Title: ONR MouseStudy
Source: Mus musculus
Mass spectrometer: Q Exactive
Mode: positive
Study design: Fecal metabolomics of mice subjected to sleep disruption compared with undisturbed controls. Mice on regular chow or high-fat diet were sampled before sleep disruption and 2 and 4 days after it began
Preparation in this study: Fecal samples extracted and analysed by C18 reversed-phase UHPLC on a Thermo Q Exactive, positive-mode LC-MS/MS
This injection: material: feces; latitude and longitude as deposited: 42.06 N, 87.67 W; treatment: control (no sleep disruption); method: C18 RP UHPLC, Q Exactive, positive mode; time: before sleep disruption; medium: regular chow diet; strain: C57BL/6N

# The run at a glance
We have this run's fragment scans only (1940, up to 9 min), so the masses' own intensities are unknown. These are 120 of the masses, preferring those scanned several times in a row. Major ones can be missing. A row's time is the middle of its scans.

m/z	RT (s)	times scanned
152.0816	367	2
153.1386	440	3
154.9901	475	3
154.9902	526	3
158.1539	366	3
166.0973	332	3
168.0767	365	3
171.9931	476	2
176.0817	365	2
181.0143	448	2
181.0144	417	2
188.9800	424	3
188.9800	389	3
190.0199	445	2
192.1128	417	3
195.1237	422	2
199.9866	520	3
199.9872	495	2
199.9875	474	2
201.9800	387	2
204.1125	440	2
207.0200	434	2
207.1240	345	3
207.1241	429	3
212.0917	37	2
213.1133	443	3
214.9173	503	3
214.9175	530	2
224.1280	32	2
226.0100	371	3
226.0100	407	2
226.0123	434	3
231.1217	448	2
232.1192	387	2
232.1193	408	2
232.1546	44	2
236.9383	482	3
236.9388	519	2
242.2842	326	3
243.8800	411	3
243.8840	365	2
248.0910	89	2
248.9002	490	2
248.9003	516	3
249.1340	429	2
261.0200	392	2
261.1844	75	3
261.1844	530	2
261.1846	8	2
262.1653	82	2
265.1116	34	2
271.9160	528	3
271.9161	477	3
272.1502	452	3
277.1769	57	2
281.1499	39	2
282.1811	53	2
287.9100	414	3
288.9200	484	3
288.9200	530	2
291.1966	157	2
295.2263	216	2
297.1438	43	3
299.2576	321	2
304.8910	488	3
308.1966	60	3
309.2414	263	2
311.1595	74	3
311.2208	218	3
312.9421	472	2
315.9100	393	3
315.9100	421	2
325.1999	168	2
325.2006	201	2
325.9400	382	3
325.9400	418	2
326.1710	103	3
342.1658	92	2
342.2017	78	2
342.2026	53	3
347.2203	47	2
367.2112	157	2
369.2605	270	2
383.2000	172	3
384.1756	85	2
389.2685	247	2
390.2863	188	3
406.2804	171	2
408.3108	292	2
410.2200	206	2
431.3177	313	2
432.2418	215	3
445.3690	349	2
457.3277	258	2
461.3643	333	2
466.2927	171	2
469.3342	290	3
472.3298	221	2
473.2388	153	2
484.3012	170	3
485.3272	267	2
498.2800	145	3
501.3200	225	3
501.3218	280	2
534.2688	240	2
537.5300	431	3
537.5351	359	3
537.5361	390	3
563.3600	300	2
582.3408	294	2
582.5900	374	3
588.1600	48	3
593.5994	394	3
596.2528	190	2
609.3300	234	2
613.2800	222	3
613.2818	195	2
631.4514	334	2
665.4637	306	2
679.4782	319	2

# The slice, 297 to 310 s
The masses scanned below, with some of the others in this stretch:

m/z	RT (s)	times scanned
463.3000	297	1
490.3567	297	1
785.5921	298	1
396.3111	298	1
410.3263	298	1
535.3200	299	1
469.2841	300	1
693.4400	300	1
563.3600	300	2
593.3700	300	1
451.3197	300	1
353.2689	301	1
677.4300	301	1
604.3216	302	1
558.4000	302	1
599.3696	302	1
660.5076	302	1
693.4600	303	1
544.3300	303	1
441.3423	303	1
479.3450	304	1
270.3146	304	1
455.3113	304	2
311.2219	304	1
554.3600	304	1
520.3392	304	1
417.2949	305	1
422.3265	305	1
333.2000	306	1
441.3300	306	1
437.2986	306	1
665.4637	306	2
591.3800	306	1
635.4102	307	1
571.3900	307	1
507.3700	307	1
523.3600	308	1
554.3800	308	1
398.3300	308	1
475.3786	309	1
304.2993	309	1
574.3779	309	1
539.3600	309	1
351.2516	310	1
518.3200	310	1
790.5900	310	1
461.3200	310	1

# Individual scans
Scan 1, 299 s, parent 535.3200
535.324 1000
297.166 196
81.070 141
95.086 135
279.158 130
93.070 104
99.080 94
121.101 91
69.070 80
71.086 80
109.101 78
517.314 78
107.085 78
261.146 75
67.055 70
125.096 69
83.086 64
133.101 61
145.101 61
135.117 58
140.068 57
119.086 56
By mass alone: 145.101 C11H13+, 135.117 C10H15+, 119.086 C9H11+, 109.101 C8H13+, 107.085 C8H11+, 95.086 C7H11+, 93.070 C7H9+, 83.086 C6H11+, 81.070 C6H9+, 71.086 C5H11+, 69.070 C5H9+, 67.055 C5H7+. Formula: undetermined. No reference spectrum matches. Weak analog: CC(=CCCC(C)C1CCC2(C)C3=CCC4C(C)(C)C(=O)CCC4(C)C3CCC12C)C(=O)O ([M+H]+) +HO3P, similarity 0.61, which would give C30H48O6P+.

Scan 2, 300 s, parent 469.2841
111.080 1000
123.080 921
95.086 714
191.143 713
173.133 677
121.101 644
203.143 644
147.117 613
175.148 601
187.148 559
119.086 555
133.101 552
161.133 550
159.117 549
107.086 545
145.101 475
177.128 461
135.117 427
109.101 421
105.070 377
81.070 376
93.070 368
By mass alone: 173.133 C13H17+, 161.133 C12H17+, 159.117 C12H15+, 147.117 C11H15+, 145.101 C11H13+, 135.117 C10H15+, 119.086 C9H11+, 109.101 C8H13+, 107.086 C8H11+, 105.070 C8H9+, 95.086 C7H11+, 93.070 C7H9+, 81.070 C6H9+. Ranked ion formulas (unconfirmed): C31H37N2O2+ 0.13. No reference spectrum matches.

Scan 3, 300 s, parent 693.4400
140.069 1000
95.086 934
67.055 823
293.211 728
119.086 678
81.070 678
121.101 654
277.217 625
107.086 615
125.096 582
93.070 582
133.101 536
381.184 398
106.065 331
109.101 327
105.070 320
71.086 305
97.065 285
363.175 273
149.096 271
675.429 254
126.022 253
Mass differences fit H2O to 675.429. By mass alone: 119.086 C9H11+, 109.101 C8H13+, 107.086 C8H11+, 106.065 C7H8N+, 105.070 C8H9+, 95.086 C7H11+, 93.070 C7H9+, 81.070 C6H9+, 71.086 C5H11+, 67.055 C5H7+. Ranked ion formulas (unconfirmed): C36H61N4O9+ 0.09. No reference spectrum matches.

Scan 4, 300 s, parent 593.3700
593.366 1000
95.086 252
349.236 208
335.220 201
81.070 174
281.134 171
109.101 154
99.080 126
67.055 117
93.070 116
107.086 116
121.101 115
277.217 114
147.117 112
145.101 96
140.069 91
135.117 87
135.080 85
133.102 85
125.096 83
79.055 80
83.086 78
By mass alone: 147.117 C11H15+, 145.101 C11H13+, 135.117 C10H15+, 109.101 C8H13+, 107.086 C8H11+, 95.086 C7H11+, 93.070 C7H9+, 83.086 C6H11+, 81.070 C6H9+, 79.055 C6H7+, 67.055 C5H7+. Formula: undetermined. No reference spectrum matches.

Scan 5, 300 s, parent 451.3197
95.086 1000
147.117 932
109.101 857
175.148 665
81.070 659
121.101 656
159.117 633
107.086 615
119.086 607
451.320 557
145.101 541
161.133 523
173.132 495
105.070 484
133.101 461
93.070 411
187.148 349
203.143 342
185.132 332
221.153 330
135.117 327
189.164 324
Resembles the [M+H]+ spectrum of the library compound (CC(=CCCC(C)C1CCC2(C)C3=CCC4C(C)(C)C(=O)CCC4(C)C3CCC12C)C(=O)O, m/z 455.3520); the precursor differs by -H4. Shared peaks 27, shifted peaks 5. Ion C30H43O3+, neutral C30H42O3. Probably four fewer hydrogens (two more double bonds or rings); the site is not known. Treat the relationship as a lead only.
Peak formulas, by exact mass: 81.070: C6H9+; 93.070: C7H9+; 95.086: C7H11+; 105.070: C8H9+; 107.086: C8H11+; 109.101: C8H13+; 119.086: C9H11+; 135.117: C10H15+; 145.101: C11H13+; 147.117: C11H15+; 159.117: C12H15+; 161.133: C12H17+; 173.132: C13H17+; 175.148: C13H19+; 185.132: C14H17+; 187.148: C14H19+; 189.164: C14H21+; 203.143: C14H19O+; 221.153: C14H21O2+; 451.320: C30H43O3+ (precursor)

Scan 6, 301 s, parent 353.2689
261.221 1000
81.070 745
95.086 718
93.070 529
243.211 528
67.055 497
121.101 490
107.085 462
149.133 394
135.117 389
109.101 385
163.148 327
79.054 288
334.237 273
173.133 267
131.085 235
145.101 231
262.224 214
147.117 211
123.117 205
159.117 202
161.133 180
A weak lead: MG 18:3, C21H36O4, [M+H]+. (p = 0.57).
Peak formulas, by exact mass: 67.055: C5H7+; 79.054: C6H7+; 81.070: C6H9+; 93.070: C7H9+; 95.086: C7H11+; 107.085: C8H11+; 109.101: C8H13+; 123.117: C9H15+; 131.085: C10H11+; 135.117: C10H15+; 145.101: C11H13+; 147.117: C11H15+; 149.133: C11H17+; 159.117: C12H15+; 161.133: C12H17+ loss of C9H20O4; 163.148: C12H19+ loss of C9H18O4; 173.133: C13H17+; 243.211: C18H27+; 261.221: C18H29O+ loss of C3H8O3

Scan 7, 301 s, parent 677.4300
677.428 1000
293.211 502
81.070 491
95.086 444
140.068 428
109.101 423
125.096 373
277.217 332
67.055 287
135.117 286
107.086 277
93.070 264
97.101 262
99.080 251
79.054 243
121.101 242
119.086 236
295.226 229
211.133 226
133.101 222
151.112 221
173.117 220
By mass alone: 135.117 C10H15+, 119.086 C9H11+, 109.101 C8H13+, 107.086 C8H11+, 97.101 C7H13+, 95.086 C7H11+, 93.070 C7H9+, 81.070 C6H9+, 79.054 C6H7+, 67.055 C5H7+. Formula: undetermined. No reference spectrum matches.

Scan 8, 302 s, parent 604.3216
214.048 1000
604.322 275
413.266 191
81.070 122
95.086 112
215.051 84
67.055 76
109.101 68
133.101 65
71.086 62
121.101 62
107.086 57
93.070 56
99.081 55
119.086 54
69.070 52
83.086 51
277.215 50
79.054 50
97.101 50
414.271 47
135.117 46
Ion C34H47NNaO7+, likely [M+Na]+ of C34H47NO7; structure open. A better scan would help confirm this. (p = 0.77).
Peak formulas, by exact mass: 67.055: C5H7+; 69.070: C5H9+; 71.086: C5H11+; 79.054: C6H7+; 81.070: C6H9+; 83.086: C6H11+; 93.070: C7H9+; 95.086: C7H11+; 97.101: C7H13+; 99.081: C6H11O+; 107.086: C8H11+; 109.101: C8H13+; 119.086: C9H11+; 135.117: C10H15+; 214.048: C10H9NNaO3+; 604.322: C34H47NNaO7+ (precursor)
Chance of each structure for C34H47NO7 [M+Na]+: CC(CCC(=O)O)C1CCC2C3C(O)CC4CC(OC(=O)CC5C(=O)Nc6ccccc65)CCC4(C)C3CC(O)C12C (in silico): 0.14; other: 0.86

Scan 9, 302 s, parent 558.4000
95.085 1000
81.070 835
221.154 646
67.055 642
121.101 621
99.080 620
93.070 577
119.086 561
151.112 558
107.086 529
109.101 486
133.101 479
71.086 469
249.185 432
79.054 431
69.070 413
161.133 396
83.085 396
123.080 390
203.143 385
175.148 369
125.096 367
Tentative composition C30H56NO8+. The call may need more than this one scan. (p = 0.54).
Peak formulas, by exact mass: 67.055: C5H7+; 69.070: C5H9+; 71.086: C5H11+; 79.054: C6H7+; 81.070: C6H9+; 83.085: C6H11+; 93.070: C7H9+; 95.085: C7H11+; 99.080: C6H11O+; 107.086: C8H11+; 109.101: C8H13+; 119.086: C9H11+; 123.080: C8H11O+; 125.096: C8H13O+; 151.112: C10H15O+; 161.133: C12H17+; 175.148: C13H19+; 203.143: C14H19O+; 221.154: C14H21O2+; 249.185: C16H25O2+

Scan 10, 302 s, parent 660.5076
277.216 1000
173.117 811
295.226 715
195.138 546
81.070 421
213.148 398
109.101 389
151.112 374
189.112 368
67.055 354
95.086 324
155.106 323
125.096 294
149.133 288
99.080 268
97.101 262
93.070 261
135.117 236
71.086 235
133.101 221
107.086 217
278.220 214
Tentative composition C36H70NO9+. Another ion of the same compound would help confirm this. (p = 0.69).
Peak formulas, by exact mass: 67.055: C5H7+; 71.086: C5H11+; 81.070: C6H9+; 93.070: C7H9+; 95.086: C7H11+; 97.101: C7H13+; 99.080: C6H11O+; 107.086: C8H11+; 109.101: C8H13+; 125.096: C8H13O+; 135.117: C10H15+; 149.133: C11H17+; 151.112: C10H15O+; 155.106: C9H15O2+; 173.117: C9H17O3+; 189.112: C9H17O4+; 195.138: C12H19O2+; 213.148: C12H21O3+; 277.216: C18H29O2+; 295.226: C18H31O3+

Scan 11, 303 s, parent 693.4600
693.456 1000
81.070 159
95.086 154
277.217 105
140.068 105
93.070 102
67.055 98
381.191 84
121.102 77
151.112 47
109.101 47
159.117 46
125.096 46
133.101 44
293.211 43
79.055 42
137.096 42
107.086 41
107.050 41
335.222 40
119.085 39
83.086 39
By mass alone: 159.117 C12H15+, 151.112 C10H15O+, 119.085 C9H11+, 109.101 C8H13+, 107.086 C8H11+, 95.086 C7H11+, 93.070 C7H9+, 83.086 C6H11+, 81.070 C6H9+, 79.055 C6H7+, 67.055 C5H7+. Formula: undetermined. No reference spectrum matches.

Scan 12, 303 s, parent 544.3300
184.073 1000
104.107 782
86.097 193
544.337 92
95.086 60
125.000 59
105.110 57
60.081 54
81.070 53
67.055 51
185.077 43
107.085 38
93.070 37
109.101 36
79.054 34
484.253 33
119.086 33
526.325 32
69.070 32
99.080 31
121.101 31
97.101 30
By mass alone: 104.107 C5H14NO+, 95.086 C7H11+, 86.097 C5H12N+, 81.070 C6H9+, 67.055 C5H7+, 60.081 C3H10N+. Commonly read as 104.107 (choline), though other structures fit. Formula: undetermined. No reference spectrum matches.

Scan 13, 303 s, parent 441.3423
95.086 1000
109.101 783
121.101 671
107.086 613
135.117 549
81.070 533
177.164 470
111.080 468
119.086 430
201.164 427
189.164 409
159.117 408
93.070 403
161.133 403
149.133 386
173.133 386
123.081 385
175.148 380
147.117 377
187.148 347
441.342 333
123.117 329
By mass alone: 173.133 C13H17+, 161.133 C12H17+, 159.117 C12H15+, 149.133 C11H17+, 147.117 C11H15+, 135.117 C10H15+, 123.117 C9H15+, 119.086 C9H11+, 109.101 C8H13+, 107.086 C8H11+, 95.086 C7H11+, 93.070 C7H9+, 81.070 C6H9+. Ranked ion formulas (unconfirmed): C23H45N4O4+ 0.20. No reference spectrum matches. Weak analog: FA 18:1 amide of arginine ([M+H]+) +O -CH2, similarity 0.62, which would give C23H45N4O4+.

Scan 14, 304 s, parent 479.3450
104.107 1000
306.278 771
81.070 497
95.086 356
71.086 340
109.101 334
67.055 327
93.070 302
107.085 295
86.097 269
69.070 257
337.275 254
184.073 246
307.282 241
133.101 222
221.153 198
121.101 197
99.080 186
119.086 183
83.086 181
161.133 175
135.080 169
By mass alone: 161.133 C12H17+, 119.086 C9H11+, 109.101 C8H13+, 107.085 C8H11+, 104.107 C5H14NO+, 95.086 C7H11+, 93.070 C7H9+, 86.097 C5H12N+, 83.086 C6H11+, 81.070 C6H9+, 71.086 C5H11+, 69.070 C5H9+, 67.055 C5H7+. Commonly read as 104.107 (choline), though other structures fit. Ranked ion formulas (unconfirmed): C27H47N2O5+ 0.12. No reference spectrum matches.

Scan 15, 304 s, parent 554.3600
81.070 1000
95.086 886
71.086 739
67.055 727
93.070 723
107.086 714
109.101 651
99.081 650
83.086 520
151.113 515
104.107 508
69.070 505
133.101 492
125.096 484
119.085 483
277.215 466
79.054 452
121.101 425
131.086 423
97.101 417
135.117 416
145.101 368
By mass alone: 151.113 C10H15O+, 145.101 C11H13+, 135.117 C10H15+, 131.086 C10H11+, 119.085 C9H11+, 109.101 C8H13+, 107.086 C8H11+, 104.107 C5H14NO+, 97.101 C7H13+, 95.086 C7H11+, 93.070 C7H9+, 83.086 C6H11+, 81.070 C6H9+, 79.054 C6H7+, 71.086 C5H11+, 69.070 C5H9+, 67.055 C5H7+. Commonly read as 104.107 (choline), though other structures fit. Ranked ion formulas (unconfirmed): C30H53NO6P+ 0.49. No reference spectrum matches.

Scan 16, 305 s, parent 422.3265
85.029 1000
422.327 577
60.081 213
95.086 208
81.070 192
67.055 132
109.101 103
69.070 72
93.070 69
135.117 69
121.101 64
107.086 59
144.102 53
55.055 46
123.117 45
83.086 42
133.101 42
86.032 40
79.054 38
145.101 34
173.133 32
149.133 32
Ion formula C25H44NO4+; adduct and structure open. (p = 1.00). Class: Fatty Acyls.
Peak formulas, by exact mass: 55.055: C4H7+; 60.081: C3H10N+; 67.055: C5H7+; 69.070: C5H9+; 81.070: C6H9+; 83.086: C6H11+; 85.029: C4H5O2+; 93.070: C7H9+; 95.086: C7H11+; 107.086: C8H11+; 109.101: C8H13+; 123.117: C9H15+; 135.117: C10H15+; 144.102: C7H14NO2+; 422.327: C25H44NO4+ (precursor)

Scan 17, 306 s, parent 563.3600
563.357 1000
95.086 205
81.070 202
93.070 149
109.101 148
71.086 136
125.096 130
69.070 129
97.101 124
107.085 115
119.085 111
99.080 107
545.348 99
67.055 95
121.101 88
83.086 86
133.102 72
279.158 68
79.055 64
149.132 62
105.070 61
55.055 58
Mass differences fit H2O to 545.348. Ranked ion formulas (unconfirmed): C32H51O8+ 0.54. If C32H51O8+: fragment formulas: 545.348 C32H49O7+, 279.158 C16H23O4+, 149.132 C11H17+, 125.096 C8H13O+, 119.085 C9H11+, 109.101 C8H13+, 107.085 C8H11+, 105.070 C8H9+, 99.080 C6H11O+, 97.101 C7H13+, 95.086 C7H11+, 93.070 C7H9+, 83.086 C6H11+, 81.070 C6H9+, 79.055 C6H7+, 71.086 C5H11+, 69.070 C5H9+, 67.055 C5H7+, 55.055 C4H7+. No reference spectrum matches.

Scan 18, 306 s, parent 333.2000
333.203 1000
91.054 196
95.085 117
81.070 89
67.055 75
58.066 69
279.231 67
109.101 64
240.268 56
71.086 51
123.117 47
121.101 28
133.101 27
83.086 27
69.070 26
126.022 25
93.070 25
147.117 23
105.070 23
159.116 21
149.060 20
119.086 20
Ion C18H30NaO4+, likely [M+Na]+ of C18H30O4; structure open. (p = 0.73).
Peak formulas, by exact mass: 67.055: C5H7+; 69.070: C5H9+; 71.086: C5H11+; 81.070: C6H9+; 83.086: C6H11+; 91.054: C7H7+; 93.070: C7H9+; 95.085: C7H11+; 105.070: C8H9+; 109.101: C8H13+; 119.086: C9H11+; 123.117: C9H15+; 147.117: C11H15+ loss of C7H15NaO4; 149.060: C9H9O2+; 159.116: C12H15+; 333.203: C18H30NaO4+ (precursor)

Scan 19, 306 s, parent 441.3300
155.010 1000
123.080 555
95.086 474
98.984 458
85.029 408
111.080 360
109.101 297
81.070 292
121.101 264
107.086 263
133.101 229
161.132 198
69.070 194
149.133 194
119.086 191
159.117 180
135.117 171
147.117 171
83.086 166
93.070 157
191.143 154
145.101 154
By mass alone: 161.132 C12H17+, 159.117 C12H15+, 149.133 C11H17+, 147.117 C11H15+, 145.101 C11H13+, 135.117 C10H15+, 119.086 C9H11+, 109.101 C8H13+, 107.086 C8H11+, 95.086 C7H11+, 93.070 C7H9+, 85.029 C4H5O2+, 83.086 C6H11+, 81.070 C6H9+, 69.070 C5H9+. Formula: undetermined. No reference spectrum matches.

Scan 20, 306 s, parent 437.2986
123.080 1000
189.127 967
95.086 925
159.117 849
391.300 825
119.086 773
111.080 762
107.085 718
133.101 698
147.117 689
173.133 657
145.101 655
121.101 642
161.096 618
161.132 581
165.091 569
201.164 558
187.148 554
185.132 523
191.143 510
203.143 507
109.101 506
Tentative composition C27H42NaO3+. Another ion of the same compound would help confirm this. (p = 0.55).
Peak formulas, by exact mass: 95.086: C7H11+; 107.085: C8H11+; 109.101: C8H13+; 111.080: C7H11O+; 119.086: C9H11+; 123.080: C8H11O+; 145.101: C11H13+; 147.117: C11H15+; 159.117: C12H15+; 161.096: C11H13O+; 161.132: C12H17+; 165.091: C10H13O2+; 173.133: C13H17+; 185.132: C14H17+; 187.148: C14H19+; 189.127: C13H17O+; 191.143: C13H19O+; 201.164: C15H21+; 203.143: C14H19O+; 391.300: C26H40NaO+ loss of CH2O2

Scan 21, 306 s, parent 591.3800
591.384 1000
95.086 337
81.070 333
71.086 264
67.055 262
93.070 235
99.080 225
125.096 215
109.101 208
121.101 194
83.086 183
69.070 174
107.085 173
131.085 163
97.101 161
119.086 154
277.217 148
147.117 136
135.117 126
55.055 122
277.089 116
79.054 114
By mass alone: 147.117 C11H15+, 135.117 C10H15+, 131.085 C10H11+, 119.086 C9H11+, 109.101 C8H13+, 107.085 C8H11+, 97.101 C7H13+, 95.086 C7H11+, 93.070 C7H9+, 83.086 C6H11+, 81.070 C6H9+, 79.054 C6H7+, 71.086 C5H11+, 69.070 C5H9+, 67.055 C5H7+, 55.055 C4H7+. Formula: undetermined. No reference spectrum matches.

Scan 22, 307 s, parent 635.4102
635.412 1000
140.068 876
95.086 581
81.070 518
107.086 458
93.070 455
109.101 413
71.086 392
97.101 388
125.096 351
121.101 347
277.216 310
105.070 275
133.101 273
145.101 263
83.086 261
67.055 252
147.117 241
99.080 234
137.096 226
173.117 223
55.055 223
Tentative composition C36H59O9+. (p = 0.69).
Peak formulas, by exact mass: 55.055: C4H7+; 67.055: C5H7+; 71.086: C5H11+; 81.070: C6H9+; 83.086: C6H11+; 93.070: C7H9+; 95.086: C7H11+; 97.101: C7H13+; 99.080: C6H11O+; 105.070: C8H9+; 107.086: C8H11+; 109.101: C8H13+; 125.096: C8H13O+; 137.096: C9H13O+; 145.101: C11H13+; 147.117: C11H15+; 173.117: C9H17O3+; 277.216: C18H29O2+; 635.412: C36H59O9+ (precursor)

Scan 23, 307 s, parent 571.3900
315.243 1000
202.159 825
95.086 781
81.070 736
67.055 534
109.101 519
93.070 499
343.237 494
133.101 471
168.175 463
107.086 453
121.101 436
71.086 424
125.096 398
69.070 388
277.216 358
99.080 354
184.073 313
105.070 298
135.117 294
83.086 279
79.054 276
By mass alone: 168.175 C11H22N+, 135.117 C10H15+, 109.101 C8H13+, 107.086 C8H11+, 105.070 C8H9+, 95.086 C7H11+, 93.070 C7H9+, 83.086 C6H11+, 81.070 C6H9+, 79.054 C6H7+, 71.086 C5H11+, 69.070 C5H9+, 67.055 C5H7+. Formula: undetermined. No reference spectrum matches.

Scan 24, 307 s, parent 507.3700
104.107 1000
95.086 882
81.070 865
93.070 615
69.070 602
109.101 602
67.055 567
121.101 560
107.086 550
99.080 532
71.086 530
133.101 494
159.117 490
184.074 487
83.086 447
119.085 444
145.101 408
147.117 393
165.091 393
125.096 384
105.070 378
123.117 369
By mass alone: 159.117 C12H15+, 147.117 C11H15+, 145.101 C11H13+, 123.117 C9H15+, 119.085 C9H11+, 109.101 C8H13+, 107.086 C8H11+, 105.070 C8H9+, 104.107 C5H14NO+, 95.086 C7H11+, 93.070 C7H9+, 83.086 C6H11+, 81.070 C6H9+, 71.086 C5H11+, 69.070 C5H9+, 67.055 C5H7+. Commonly read as 104.107 (choline), though other structures fit. Formula: undetermined. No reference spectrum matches.

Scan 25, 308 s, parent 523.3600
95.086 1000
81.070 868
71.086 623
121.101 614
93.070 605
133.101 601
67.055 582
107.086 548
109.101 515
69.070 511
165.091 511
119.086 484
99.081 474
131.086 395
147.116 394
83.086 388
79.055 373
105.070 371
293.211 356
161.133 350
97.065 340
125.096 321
By mass alone: 161.133 C12H17+, 147.116 C11H15+, 131.086 C10H11+, 119.086 C9H11+, 109.101 C8H13+, 107.086 C8H11+, 105.070 C8H9+, 95.086 C7H11+, 93.070 C7H9+, 83.086 C6H11+, 81.070 C6H9+, 79.055 C6H7+, 71.086 C5H11+, 69.070 C5H9+, 67.055 C5H7+. Ranked ion formulas (unconfirmed): C30H51O7+ 0.28; C34H51O2S+ 0.09. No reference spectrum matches.

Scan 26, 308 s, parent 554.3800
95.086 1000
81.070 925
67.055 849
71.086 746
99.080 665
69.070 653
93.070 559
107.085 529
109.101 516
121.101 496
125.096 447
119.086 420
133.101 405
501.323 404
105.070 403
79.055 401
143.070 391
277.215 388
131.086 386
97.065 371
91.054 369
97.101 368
By mass alone: 131.086 C10H11+, 119.086 C9H11+, 109.101 C8H13+, 107.085 C8H11+, 105.070 C8H9+, 97.101 C7H13+, 95.086 C7H11+, 93.070 C7H9+, 91.054 C7H7+, 81.070 C6H9+, 79.055 C6H7+, 71.086 C5H11+, 69.070 C5H9+, 67.055 C5H7+. Commonly read as 91.054 (benzyl or tropylium), though other structures fit. Ranked ion formulas (unconfirmed): C27H57NO8P+ 0.21; C29H52N3O7+ 0.13. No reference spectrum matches.

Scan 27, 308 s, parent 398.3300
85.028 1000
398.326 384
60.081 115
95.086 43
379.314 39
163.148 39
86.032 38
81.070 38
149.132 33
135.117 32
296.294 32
Tentative composition C23H44NO4+. (p = 0.80).
Peak formulas, by exact mass: 60.081: C3H10N+; 85.028: C4H5O2+; 95.086: C7H11+; 398.326: C23H44NO4+ (precursor)

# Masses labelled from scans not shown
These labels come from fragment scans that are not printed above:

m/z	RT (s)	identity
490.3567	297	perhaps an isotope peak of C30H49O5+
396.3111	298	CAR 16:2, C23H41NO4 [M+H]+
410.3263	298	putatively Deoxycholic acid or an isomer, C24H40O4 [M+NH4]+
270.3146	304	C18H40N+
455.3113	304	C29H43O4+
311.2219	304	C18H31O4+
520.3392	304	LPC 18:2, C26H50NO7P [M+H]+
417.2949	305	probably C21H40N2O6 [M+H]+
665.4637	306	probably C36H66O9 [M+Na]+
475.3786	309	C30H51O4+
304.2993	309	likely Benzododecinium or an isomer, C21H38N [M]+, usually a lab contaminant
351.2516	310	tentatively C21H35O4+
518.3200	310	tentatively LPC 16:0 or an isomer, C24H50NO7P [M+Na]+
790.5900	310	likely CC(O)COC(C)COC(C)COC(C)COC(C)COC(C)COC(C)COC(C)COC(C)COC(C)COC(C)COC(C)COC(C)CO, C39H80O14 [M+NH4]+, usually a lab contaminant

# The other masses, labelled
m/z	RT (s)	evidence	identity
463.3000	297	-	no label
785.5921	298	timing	probably [2M+H]+ of the molecule that gives 410.3263 (putatively Deoxycholic acid or an isomer)
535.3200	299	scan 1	no label
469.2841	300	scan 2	no label
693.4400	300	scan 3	no label
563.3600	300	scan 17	no label
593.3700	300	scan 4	no label
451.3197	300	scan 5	probably C30H42O3 [M+H]+
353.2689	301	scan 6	tentatively MG 18:3, C21H36O4 [M+H]+
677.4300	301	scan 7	no label
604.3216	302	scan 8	probably C34H47NO7 [M+Na]+
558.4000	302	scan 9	tentatively C30H56NO8+
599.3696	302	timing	probably [M+NH4]+ of the molecule that gives 604.3216 (C34H47NO7)
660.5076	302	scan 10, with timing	probably [M+NH4]+ of the molecule that gives 665.4637 (C36H66O9)
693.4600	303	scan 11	no label
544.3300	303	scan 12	no label
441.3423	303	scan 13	no label
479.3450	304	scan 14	no label
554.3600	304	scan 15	no label
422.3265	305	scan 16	C25H44NO4+
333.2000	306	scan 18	probably C18H30O4 [M+Na]+
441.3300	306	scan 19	no label
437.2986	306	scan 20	tentatively C27H42NaO3+
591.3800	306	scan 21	no label
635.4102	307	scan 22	tentatively C36H59O9+
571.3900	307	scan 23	no label
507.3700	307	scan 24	no label
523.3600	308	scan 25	no label
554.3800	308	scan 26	no label
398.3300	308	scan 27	tentatively C23H44NO4+
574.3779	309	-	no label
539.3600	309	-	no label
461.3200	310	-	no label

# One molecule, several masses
- At 298 s, 2 masses probably come from one molecule, putatively Deoxycholic acid or an isomer (C24H40O4): 410.3263 [M+NH4]+ and 785.5921 [2M+H]+.
- At 302 s, 2 masses probably come from one molecule, C34H47NO7: 604.3216 [M+Na]+ and 599.3696 [M+NH4]+.
- At 306 s, 2 masses probably come from one molecule, C36H66O9: 665.4637 [M+Na]+ and 660.5076 [M+NH4]+.